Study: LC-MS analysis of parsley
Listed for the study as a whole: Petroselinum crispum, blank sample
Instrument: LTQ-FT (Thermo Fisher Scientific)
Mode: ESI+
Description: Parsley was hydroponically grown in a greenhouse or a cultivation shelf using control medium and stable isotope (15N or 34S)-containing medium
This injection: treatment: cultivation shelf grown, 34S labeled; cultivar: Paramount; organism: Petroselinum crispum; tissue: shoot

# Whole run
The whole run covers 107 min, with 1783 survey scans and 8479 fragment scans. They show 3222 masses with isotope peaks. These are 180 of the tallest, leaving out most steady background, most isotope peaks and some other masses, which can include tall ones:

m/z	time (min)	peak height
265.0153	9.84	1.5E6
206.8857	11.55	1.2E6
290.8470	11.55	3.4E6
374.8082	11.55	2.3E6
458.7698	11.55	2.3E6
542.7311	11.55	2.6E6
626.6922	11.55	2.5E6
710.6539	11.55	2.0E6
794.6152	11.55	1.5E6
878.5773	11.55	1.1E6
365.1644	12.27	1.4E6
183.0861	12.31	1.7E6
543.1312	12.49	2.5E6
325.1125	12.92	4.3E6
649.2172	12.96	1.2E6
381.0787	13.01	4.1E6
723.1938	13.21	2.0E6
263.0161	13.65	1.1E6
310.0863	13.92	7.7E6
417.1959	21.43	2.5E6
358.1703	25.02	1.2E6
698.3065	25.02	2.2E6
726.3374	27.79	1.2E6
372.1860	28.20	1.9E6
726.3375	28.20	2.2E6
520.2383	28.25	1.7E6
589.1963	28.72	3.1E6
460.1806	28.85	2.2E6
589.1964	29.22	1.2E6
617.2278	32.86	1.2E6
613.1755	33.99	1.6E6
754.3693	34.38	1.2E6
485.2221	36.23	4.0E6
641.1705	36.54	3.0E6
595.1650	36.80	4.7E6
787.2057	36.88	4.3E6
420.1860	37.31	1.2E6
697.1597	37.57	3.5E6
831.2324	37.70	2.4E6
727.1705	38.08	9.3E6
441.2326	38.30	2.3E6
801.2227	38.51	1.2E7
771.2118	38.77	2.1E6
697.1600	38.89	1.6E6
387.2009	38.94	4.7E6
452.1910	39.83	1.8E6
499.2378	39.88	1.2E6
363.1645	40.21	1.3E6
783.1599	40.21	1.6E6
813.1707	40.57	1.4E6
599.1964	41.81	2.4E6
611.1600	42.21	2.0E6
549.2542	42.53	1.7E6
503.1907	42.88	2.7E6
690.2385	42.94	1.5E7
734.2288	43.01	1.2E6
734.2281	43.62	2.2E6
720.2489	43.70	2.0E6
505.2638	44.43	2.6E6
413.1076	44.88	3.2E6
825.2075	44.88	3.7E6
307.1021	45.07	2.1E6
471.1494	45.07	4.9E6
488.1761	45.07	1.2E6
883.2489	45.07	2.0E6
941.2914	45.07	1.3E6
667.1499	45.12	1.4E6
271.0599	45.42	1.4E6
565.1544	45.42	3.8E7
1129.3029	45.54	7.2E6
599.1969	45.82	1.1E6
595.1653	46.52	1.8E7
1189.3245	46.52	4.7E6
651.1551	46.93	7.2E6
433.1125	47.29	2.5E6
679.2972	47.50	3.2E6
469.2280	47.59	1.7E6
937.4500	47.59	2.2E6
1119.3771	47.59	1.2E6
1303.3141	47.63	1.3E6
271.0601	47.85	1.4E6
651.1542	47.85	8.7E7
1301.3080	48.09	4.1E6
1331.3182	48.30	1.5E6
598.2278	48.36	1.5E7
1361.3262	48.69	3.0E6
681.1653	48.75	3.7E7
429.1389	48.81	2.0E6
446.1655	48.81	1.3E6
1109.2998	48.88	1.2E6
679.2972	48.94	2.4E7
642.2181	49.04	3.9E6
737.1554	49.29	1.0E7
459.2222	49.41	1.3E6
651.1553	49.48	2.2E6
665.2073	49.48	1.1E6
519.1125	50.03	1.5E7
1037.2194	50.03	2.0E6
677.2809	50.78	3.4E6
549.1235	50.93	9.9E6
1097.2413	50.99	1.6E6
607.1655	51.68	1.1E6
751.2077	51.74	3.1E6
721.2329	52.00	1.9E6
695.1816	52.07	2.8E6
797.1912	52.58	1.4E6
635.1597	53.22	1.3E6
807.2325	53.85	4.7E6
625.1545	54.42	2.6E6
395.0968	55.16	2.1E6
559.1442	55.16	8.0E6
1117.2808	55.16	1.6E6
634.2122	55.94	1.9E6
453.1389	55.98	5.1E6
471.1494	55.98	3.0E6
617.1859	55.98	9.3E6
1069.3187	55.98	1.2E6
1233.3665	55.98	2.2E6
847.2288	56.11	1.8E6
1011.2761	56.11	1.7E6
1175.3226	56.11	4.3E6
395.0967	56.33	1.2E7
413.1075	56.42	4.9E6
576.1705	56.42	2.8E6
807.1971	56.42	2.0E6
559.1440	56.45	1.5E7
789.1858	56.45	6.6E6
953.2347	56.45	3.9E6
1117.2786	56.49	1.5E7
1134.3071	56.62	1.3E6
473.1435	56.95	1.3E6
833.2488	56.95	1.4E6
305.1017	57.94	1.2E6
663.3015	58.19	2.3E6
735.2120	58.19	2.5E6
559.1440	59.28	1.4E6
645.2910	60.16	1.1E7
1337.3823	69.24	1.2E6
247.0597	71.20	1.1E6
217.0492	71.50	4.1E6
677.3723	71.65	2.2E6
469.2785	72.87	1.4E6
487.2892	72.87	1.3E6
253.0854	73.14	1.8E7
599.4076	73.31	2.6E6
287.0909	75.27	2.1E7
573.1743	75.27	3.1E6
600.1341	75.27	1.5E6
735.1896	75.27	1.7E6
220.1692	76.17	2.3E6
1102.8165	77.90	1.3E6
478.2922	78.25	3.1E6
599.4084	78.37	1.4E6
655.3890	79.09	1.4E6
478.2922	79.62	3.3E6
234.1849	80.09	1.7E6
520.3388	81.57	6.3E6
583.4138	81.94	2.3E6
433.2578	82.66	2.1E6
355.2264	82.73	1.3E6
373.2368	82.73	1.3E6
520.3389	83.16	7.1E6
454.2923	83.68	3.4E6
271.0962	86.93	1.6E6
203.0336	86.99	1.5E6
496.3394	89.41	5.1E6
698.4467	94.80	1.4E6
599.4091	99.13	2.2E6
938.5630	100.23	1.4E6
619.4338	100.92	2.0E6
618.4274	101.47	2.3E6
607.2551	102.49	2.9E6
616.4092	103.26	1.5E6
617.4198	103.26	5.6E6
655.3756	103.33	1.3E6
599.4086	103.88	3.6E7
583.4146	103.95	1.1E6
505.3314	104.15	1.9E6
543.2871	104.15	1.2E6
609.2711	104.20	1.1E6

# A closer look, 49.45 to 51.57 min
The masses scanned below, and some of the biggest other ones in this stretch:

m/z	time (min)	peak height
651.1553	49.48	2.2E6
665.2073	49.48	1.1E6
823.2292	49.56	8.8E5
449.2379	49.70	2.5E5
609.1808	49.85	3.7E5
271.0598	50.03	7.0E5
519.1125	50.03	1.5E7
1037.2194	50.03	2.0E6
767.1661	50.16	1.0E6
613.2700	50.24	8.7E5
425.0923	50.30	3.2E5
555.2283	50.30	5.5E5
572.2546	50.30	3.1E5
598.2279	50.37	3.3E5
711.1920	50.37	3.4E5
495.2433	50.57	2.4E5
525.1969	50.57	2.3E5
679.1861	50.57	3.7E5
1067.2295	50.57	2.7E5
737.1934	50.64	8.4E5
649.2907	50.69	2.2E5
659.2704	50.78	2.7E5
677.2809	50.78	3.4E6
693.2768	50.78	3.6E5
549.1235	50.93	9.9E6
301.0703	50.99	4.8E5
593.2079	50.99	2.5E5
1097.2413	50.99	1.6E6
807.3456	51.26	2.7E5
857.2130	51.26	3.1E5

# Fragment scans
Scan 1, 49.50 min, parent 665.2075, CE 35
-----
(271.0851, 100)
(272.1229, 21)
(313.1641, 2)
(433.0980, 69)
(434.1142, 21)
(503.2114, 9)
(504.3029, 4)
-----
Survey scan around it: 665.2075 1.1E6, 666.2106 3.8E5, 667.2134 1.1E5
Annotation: Ion formula probably C31H37O16+. This scan alone may not settle the call. Much of the strong signal is not assigned to this ion.

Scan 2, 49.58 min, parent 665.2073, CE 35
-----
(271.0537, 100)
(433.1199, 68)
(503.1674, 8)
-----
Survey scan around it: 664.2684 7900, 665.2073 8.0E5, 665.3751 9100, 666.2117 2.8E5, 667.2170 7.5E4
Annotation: The ion is C31H37O16+. (p = 0.90).
Assigned peaks: 433.1199: C14H25O15+

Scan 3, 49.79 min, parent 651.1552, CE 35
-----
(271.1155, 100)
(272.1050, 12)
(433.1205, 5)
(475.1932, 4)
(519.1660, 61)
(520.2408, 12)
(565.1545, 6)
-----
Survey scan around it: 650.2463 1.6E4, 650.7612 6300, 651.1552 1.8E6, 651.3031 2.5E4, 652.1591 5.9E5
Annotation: The ion is C29H31O17+. This scan alone may not settle the call.

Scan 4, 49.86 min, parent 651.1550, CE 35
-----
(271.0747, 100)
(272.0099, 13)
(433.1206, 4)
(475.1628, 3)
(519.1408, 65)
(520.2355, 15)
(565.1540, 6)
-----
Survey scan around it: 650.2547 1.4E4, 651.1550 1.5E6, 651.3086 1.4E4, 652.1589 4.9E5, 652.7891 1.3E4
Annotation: The ion is C29H31O17+. This scan alone may not settle the call. (p = 0.98).
Assigned peaks: 271.0747: C19H11O2+ | 565.1540: C26H29O14+ (C3H2O3 lost)

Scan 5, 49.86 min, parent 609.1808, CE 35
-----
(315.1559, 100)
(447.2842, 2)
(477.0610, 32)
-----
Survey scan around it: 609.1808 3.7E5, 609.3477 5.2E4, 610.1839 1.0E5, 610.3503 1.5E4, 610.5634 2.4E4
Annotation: Ion formula probably C28H33O15+. This scan alone may not settle the call.

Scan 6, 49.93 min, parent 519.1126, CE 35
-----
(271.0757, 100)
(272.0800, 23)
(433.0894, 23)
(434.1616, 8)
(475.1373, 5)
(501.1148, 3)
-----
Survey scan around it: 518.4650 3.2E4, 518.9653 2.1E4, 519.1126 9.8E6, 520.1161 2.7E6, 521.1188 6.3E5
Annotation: Formula candidates: C27H23F3KN2OS+ 0.18. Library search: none.

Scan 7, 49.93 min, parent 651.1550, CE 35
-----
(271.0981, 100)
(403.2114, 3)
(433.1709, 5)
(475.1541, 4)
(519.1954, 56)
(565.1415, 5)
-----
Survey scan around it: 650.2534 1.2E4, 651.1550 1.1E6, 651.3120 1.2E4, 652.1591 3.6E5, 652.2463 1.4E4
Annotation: The ion is C29H31O17+. This scan alone may not settle the call.

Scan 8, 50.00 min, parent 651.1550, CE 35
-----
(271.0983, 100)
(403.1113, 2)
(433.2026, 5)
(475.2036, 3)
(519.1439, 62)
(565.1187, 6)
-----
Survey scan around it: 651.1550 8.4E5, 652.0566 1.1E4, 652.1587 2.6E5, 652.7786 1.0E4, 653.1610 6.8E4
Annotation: The ion is C29H31O17+. This scan alone may not settle the call.

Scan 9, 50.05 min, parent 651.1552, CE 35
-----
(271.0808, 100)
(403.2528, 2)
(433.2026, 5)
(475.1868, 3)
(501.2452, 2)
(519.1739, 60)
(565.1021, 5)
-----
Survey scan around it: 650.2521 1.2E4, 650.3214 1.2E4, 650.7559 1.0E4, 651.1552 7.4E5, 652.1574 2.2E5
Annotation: The ion is C29H31O17+. This scan alone may not settle the call. (p = 0.98).
Assigned peaks: 271.0808: C12H15O7+

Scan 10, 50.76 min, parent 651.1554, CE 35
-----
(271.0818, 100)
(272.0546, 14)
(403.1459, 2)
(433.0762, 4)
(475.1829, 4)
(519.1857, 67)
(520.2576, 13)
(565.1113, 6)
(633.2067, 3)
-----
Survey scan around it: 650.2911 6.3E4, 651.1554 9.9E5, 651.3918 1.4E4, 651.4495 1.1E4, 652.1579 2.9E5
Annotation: Formula candidates: C26H33N2NaO14P+ 0.08. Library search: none.

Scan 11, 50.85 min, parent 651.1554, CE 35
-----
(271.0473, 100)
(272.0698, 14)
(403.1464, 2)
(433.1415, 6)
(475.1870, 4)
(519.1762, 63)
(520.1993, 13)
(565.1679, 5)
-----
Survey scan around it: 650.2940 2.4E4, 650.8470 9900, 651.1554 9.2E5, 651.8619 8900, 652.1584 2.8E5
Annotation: The ion is C29H31O17+. This scan alone may not settle the call.

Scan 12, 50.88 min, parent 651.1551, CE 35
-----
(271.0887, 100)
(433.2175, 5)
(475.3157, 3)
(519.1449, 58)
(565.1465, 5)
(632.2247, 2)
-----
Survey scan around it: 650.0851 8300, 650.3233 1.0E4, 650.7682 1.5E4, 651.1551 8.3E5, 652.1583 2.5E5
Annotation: The ion is C29H31O17+. This scan alone may not settle the call. Much of the strong signal is not assigned to this ion.

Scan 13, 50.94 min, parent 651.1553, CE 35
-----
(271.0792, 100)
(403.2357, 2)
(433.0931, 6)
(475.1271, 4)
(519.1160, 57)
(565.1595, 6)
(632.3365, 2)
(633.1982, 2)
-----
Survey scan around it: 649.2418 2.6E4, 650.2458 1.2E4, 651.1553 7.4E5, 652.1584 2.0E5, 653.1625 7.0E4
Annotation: The ion is C29H31O17+. This scan alone may not settle the call.

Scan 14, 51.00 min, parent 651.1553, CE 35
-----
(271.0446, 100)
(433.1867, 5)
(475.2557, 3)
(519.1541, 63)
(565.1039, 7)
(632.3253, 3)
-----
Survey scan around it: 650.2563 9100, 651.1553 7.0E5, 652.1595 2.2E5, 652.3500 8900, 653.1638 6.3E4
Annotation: The ion is C29H31O17+. This scan alone may not settle the call. (p = 0.98).
Assigned peaks: 271.0446: C11H11O8+

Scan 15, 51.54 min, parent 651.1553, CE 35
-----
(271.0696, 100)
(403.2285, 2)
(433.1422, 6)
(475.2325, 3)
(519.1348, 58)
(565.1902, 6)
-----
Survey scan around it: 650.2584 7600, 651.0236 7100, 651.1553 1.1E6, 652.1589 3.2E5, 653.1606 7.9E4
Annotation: The ion is C29H31O17+. This scan alone may not settle the call. Much of the strong signal is not assigned to this ion.

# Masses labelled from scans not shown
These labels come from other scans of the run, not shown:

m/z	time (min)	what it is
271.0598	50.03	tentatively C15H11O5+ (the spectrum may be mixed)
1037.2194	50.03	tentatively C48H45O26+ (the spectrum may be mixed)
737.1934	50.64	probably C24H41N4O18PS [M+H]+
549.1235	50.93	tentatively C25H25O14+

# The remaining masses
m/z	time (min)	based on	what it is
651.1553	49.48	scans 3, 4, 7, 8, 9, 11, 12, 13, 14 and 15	probably C29H31O17+
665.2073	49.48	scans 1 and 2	tentatively C31H37O16+ (the spectrum may be mixed)
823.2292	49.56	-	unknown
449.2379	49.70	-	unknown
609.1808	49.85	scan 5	tentatively C28H33O15+
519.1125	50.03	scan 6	unknown
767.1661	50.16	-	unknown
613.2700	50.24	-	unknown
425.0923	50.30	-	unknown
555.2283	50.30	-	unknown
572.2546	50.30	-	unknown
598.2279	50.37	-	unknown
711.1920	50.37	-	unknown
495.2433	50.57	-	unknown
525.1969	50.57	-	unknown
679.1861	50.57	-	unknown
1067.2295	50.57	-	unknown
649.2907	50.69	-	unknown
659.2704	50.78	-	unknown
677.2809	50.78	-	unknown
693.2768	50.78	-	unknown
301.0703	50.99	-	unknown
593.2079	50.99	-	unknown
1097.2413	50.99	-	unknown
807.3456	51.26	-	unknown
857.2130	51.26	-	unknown